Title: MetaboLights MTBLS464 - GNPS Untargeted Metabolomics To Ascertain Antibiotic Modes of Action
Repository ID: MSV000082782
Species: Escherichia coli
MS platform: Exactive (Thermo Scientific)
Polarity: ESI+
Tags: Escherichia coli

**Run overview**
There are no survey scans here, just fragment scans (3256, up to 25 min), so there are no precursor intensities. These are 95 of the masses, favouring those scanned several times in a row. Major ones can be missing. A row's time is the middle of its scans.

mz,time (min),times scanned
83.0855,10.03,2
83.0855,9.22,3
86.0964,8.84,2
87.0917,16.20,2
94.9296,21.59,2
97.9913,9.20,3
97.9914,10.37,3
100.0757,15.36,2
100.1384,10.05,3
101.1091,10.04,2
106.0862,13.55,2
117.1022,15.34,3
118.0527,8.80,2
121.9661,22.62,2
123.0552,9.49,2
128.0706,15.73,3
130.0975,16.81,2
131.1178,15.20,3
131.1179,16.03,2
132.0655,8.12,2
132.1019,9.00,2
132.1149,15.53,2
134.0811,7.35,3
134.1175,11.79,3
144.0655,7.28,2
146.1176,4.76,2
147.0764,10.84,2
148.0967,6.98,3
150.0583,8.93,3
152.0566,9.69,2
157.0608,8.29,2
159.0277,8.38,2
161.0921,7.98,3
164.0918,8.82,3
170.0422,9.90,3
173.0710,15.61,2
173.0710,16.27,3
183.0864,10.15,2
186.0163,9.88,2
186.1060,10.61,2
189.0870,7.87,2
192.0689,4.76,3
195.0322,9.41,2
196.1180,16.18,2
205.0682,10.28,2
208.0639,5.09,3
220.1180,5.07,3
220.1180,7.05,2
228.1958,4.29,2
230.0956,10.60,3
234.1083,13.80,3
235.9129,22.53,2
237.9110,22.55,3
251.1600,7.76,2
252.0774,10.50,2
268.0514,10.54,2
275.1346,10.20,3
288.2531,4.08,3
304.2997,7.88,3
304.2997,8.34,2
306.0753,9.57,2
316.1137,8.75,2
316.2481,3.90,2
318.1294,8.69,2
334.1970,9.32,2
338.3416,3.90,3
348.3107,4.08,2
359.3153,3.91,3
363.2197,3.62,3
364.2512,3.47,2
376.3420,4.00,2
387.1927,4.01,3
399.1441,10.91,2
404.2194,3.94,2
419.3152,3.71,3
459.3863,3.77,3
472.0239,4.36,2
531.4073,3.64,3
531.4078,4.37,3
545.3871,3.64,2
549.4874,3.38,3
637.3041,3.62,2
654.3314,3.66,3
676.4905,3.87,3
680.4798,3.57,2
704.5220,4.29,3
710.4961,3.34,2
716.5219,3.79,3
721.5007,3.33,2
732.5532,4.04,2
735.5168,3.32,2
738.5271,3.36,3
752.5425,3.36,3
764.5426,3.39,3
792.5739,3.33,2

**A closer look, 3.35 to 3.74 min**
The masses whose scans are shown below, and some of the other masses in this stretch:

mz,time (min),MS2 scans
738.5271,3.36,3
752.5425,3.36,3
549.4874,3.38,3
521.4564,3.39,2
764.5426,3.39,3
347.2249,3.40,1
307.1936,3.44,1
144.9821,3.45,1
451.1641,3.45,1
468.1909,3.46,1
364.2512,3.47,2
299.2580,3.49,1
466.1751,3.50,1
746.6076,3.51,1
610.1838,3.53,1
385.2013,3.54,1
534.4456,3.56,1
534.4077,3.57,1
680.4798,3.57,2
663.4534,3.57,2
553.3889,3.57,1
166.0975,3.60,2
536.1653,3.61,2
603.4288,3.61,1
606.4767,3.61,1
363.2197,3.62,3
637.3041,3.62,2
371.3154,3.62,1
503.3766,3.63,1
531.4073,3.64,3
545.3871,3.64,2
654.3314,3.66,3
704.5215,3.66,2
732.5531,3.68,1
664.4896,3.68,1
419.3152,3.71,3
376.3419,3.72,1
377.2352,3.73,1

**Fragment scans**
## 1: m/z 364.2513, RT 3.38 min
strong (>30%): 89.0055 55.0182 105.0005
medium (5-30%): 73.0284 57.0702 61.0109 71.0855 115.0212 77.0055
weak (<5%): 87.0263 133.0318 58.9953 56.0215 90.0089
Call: Tentative composition C18H38NO4S+. Another ion of the same compound would help confirm this.
Peak assignments: 55.0182: C3H3O+; 57.0702: C4H9+; 58.9953: C2H3S+; 61.0109: C2H5S+; 71.0855: C5H11+; 73.0284: C3H5O2+; 77.0055: C2H5OS+; 87.0263: C4H7S+; 89.0055: C3H5OS+; 105.0005: C3H5O2S+; 115.0212: C5H7OS+; 133.0318: C5H9O2S+

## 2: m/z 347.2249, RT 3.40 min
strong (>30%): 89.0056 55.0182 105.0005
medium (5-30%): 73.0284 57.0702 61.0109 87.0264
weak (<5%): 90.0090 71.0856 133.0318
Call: [M+H]+ of C18H34O4S; a weak lead is 3-(3-dodecoxy-3-oxopropyl)sulfanylpropanoic acid, CCCCCCCCCCCCOC(=O)CCSCCC(=O)O or something close to it.
Peak assignments: 55.0182: C3H3O+; 57.0702: C4H9+; 61.0109: C2H5S+; 73.0284: C3H5O2+; 87.0264: C4H7S+; 89.0056: C3H5OS+; 105.0005: C3H5O2S+

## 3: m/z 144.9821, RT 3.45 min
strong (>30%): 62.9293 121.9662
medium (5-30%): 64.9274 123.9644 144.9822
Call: Reads as inorganic or metal-containing ion.

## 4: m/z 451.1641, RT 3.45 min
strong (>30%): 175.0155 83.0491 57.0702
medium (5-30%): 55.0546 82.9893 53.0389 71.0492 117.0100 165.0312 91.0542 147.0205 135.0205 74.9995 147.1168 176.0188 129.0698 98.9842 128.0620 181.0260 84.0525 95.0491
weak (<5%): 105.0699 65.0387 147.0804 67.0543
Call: Low-mass fragments fit 147.1168 C11H15+, 129.0698 C10H9+, 95.0491 C6H7O+, 91.0542 C7H7+, 83.0491 C5H7O+, 71.0492 C4H7O+, 57.0702 C4H9+, 55.0546 C4H7+, 53.0389 C4H5+. Formula candidates: C19H33O8P2+ 0.23.

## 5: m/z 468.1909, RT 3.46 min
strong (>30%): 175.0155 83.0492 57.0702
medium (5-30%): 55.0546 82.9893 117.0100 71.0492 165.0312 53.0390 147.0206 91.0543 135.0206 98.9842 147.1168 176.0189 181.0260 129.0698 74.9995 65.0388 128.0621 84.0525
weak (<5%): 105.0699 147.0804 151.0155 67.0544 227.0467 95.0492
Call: Low-mass fragments fit 147.1168 C11H15+, 129.0698 C10H9+, 91.0543 C7H7+, 83.0492 C5H7O+, 71.0492 C4H7O+, 65.0388 C5H5+, 57.0702 C4H9+, 55.0546 C4H7+, 53.0390 C4H5+. Formula candidates: C19H36NO8P2+ 0.16.

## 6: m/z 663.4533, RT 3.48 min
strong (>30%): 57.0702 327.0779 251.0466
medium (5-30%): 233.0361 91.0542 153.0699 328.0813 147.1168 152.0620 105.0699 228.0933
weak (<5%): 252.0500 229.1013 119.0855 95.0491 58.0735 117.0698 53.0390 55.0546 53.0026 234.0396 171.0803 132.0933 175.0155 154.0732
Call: The ion is C42H64O4P+. Likely class: Organic phosphoric acids and derivatives.
Peak assignments: 57.0702: C4H9+; 91.0542: C7H7+; 95.0491: C6H7O+; 105.0699: C8H9+; 117.0698: C9H9+; 119.0855: C9H11+; 147.1168: C11H15+; 153.0699: C12H9+; 229.1013: C18H13+; 233.0361: C12H10O3P+; 251.0466: C12H12O4P+; 327.0779: C18H16O4P+

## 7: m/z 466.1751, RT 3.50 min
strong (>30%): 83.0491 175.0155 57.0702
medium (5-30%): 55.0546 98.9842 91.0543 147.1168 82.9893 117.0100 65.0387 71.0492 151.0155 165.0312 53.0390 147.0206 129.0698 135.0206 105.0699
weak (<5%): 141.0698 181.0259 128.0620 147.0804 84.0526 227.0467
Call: Low-mass fragments fit 147.1168 C11H15+, 129.0698 C10H9+, 105.0699 C8H9+, 91.0543 C7H7+, 83.0491 C5H7O+, 71.0492 C4H7O+, 65.0387 C5H5+, 57.0702 C4H9+, 55.0546 C4H7+, 53.0390 C4H5+. Formula candidates: C19H34NO8P2+ 0.14.

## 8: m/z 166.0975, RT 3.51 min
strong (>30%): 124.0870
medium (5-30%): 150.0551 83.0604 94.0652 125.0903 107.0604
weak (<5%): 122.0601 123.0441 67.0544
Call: Likely formula C8H11N3O ([M+H]+, ion C8H12N3O+).
Peak assignments: 67.0544: C5H7+ (loss of C3H5N3O); 83.0604: C4H7N2+ (loss of C4H5NO); 94.0652: C6H8N+ (loss of C2H4N2O); 107.0604: C6H7N2+ (loss of C2H5NO); 122.0601: C7H8NO+ (loss of CH4N2); 124.0870: C6H10N3+ (loss of C2H2O)

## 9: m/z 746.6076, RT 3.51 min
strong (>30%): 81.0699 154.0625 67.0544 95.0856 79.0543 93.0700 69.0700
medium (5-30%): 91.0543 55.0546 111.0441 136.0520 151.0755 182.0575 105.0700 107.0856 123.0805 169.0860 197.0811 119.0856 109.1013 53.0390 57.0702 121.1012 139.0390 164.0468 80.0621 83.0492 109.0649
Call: Formula candidates: C49H80NO4+ 0.74; C42H85NO7P+ 0.12. Top candidate: [M+NH4]+ of C49H76O4. Assuming C49H80NO4+: peaks explained: 197.0811 C10H13O4+, 169.0860 C9H13O3+, 151.0755 C9H11O2+, 139.0390 C7H7O3+, 123.0805 C8H11O+, 121.1012 C9H13+, 119.0856 C9H11+, 111.0441 C6H7O2+, 109.1013 C8H13+, 109.0649 C7H9O+, 107.0856 C8H11+, 105.0700 C8H9+, 95.0856 C7H11+, 93.0700 C7H9+, 91.0543 C7H7+, 83.0492 C5H7O+, 81.0699 C6H9+, 79.0543 C6H7+, 69.0700 C5H9+, 67.0544 C5H7+, 57.0702 C4H9+, 55.0546 C4H7+, 53.0390 C4H5+.

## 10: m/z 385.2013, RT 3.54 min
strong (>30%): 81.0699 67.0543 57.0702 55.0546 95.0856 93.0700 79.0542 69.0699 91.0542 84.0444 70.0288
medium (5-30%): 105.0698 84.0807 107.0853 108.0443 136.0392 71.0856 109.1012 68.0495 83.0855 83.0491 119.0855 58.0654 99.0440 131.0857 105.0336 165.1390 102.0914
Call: Low-mass fragments fit 165.1390 C10H17N2+, 131.0857 C10H11+, 119.0855 C9H11+, 109.1012 C8H13+, 108.0443 C6H6NO+, 107.0853 C8H11+, 105.0698 C8H9+, 102.0914 C5H12NO+, 99.0440 C5H7O2+, 95.0856 C7H11+, 93.0700 C7H9+, 91.0542 C7H7+, 84.0807 C5H10N+, 84.0444 C4H6NO+, 83.0855 C6H11+, 83.0491 C5H7O+, 81.0699 C6H9+, 79.0542 C6H7+, 71.0856 C5H11+, 70.0288 C3H4NO+, 69.0699 C5H9+, 68.0495 C4H6N+, 67.0543 C5H7+, 58.0654 C3H8N+, 57.0702 C4H9+, 55.0546 C4H7+. Often a marker: 91.0542 (benzyl or tropylium), 84.0807 (lysine or pipecolate immonium), 84.0444 (glutamate or glutamine fragment); isomers are possible.

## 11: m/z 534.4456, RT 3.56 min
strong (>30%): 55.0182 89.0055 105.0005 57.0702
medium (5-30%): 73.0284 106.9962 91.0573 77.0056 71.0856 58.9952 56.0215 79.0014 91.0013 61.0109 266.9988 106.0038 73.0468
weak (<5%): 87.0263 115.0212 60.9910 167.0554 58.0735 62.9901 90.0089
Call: Low-mass fragments fit 73.0284 C3H5O2+, 71.0856 C5H11+, 57.0702 C4H9+, 55.0182 C3H3O+.

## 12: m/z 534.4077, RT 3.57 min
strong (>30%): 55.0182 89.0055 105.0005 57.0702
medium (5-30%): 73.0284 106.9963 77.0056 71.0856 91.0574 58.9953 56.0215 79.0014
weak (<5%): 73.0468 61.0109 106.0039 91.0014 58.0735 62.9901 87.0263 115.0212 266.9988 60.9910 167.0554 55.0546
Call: Low-mass fragments fit 73.0284 C3H5O2+, 71.0856 C5H11+, 57.0702 C4H9+, 55.0182 C3H3O+.

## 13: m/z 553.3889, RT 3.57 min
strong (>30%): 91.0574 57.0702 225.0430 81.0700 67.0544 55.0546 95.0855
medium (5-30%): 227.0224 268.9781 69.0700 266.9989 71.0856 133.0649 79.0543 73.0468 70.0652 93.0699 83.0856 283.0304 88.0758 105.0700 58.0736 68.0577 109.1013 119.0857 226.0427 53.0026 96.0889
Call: Low-mass fragments fit 119.0857 C9H11+, 109.1013 C8H13+, 105.0700 C8H9+, 95.0855 C7H11+, 93.0699 C7H9+, 88.0758 C4H10NO+, 83.0856 C6H11+, 81.0700 C6H9+, 79.0543 C6H7+, 71.0856 C5H11+, 70.0652 C4H8N+, 69.0700 C5H9+, 67.0544 C5H7+, 57.0702 C4H9+, 55.0546 C4H7+. Often a marker: 70.0652 (proline immonium); isomers are possible.

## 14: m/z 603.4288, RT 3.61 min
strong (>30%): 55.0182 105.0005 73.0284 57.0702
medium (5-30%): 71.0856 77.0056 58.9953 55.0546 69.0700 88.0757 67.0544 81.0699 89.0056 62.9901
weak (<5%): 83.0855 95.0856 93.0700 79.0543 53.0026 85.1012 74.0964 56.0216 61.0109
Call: Low-mass fragments fit 88.0757 C4H10NO+, 81.0699 C6H9+, 73.0284 C3H5O2+, 71.0856 C5H11+, 69.0700 C5H9+, 67.0544 C5H7+, 57.0702 C4H9+, 55.0546 C4H7+, 55.0182 C3H3O+.

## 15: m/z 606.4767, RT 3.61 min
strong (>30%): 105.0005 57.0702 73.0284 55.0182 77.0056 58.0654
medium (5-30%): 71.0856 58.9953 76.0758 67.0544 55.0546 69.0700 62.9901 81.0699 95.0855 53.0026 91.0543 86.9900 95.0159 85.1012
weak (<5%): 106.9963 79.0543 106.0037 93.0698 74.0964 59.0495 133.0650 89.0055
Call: Low-mass fragments fit 95.0855 C7H11+, 91.0543 C7H7+, 85.1012 C6H13+, 81.0699 C6H9+, 76.0758 C3H10NO+, 73.0284 C3H5O2+, 71.0856 C5H11+, 69.0700 C5H9+, 67.0544 C5H7+, 58.0654 C3H8N+, 57.0702 C4H9+, 55.0546 C4H7+, 55.0182 C3H3O+.

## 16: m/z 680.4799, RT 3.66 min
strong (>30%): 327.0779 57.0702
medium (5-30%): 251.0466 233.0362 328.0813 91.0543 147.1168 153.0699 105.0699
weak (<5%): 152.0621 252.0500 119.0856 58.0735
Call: Tentative composition C42H67NO4P+. Another ion of the same compound would help confirm this.
Peak assignments: 57.0702: C4H9+; 91.0543: C7H7+; 105.0699: C8H9+; 147.1168: C11H15+; 153.0699: C12H9+; 233.0362: C12H10O3P+; 251.0466: C12H12O4P+; 327.0779: C18H16O4P+

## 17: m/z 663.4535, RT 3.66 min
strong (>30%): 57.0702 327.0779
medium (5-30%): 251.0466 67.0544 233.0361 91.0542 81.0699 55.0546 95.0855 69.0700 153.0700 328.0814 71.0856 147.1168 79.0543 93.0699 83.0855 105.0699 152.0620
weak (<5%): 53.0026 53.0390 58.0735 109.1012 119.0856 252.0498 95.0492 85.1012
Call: The ion is C42H64O4P+. Likely class: Organic phosphoric acids and derivatives.
Peak assignments: 53.0026: C3HO+; 53.0390: C4H5+; 55.0546: C4H7+; 57.0702: C4H9+; 67.0544: C5H7+; 69.0700: C5H9+; 71.0856: C5H11+; 79.0543: C6H7+; 81.0699: C6H9+; 83.0855: C6H11+; 91.0542: C7H7+; 93.0699: C7H9+; 95.0855: C7H11+; 105.0699: C8H9+; 147.1168: C11H15+; 153.0700: C12H9+; 233.0361: C12H10O3P+; 251.0466: C12H12O4P+; 327.0779: C18H16O4P+

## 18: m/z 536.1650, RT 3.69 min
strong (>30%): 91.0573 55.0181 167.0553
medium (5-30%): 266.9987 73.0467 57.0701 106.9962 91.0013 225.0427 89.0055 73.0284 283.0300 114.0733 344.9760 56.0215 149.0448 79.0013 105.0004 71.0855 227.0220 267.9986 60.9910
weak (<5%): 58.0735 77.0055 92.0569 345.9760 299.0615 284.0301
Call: Low-mass fragments fit 149.0448 C5H9O5+, 73.0284 C3H5O2+, 71.0855 C5H11+, 57.0701 C4H9+, 55.0181 C3H3O+.

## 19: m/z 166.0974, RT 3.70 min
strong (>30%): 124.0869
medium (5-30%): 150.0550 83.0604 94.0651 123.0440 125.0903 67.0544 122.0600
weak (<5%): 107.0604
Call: Likely formula C8H11N3O ([M+H]+, ion C8H12N3O+).
Peak assignments: 67.0544: C5H7+ (loss of C3H5N3O); 83.0604: C4H7N2+ (loss of C4H5NO); 94.0651: C6H8N+ (loss of C2H4N2O); 107.0604: C6H7N2+ (loss of C2H5NO); 122.0600: C7H8NO+ (loss of CH4N2); 124.0869: C6H10N3+ (loss of C2H2O)

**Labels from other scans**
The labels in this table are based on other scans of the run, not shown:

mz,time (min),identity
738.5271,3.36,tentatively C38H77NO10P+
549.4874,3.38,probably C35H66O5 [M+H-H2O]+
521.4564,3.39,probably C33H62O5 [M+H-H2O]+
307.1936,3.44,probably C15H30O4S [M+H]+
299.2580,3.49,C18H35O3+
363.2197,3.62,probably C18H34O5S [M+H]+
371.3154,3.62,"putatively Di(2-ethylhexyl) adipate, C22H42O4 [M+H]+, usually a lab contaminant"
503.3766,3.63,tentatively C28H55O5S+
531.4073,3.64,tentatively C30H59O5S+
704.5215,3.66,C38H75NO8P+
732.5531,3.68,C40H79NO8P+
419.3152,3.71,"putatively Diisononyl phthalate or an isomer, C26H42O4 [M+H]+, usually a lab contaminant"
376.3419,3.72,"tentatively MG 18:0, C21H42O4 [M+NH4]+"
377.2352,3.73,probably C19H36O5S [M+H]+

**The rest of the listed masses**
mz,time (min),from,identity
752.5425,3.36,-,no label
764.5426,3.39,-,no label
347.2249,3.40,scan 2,"tentatively 3-(3-dodecoxy-3-oxopropyl)sulfanylpropanoic acid or an isomer, C18H34O4S [M+H]+, usually a lab contaminant"
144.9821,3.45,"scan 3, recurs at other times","probably an inorganic or metal-containing ion (perhaps background, or a peak's tail)"
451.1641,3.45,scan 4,no label
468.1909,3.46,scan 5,no label
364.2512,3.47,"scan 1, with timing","probably [M+NH4]+ of the molecule that gives 347.2249 (C18H34O4S), usually a lab contaminant"
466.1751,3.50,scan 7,no label
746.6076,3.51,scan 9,no label
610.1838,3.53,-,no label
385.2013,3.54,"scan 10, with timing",probably [M+Na]+ of the molecule that gives 363.2197 (C18H34O5S)
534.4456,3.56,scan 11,no label
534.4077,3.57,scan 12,no label
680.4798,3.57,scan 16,tentatively C42H67NO4P+
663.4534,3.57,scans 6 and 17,C42H64O4P+
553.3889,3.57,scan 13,no label
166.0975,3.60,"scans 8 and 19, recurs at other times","probably C8H11N3O [M+H]+ (perhaps background, or a peak's tail)"
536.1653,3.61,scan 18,no label
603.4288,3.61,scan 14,no label
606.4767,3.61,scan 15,no label
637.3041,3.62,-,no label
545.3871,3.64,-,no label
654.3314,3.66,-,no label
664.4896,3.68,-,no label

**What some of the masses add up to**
- At 3.40 min, 2 masses probably come from one molecule, tentatively 3-(3-dodecoxy-3-oxopropyl)sulfanylpropanoic acid or an isomer (C18H34O4S), usually a lab contaminant: 347.2249 [M+H]+ and 364.2512 [M+NH4]+.
- At 3.62 min, 2 masses probably come from one molecule, C18H34O5S: 363.2197 [M+H]+ and 385.2013 [M+Na]+.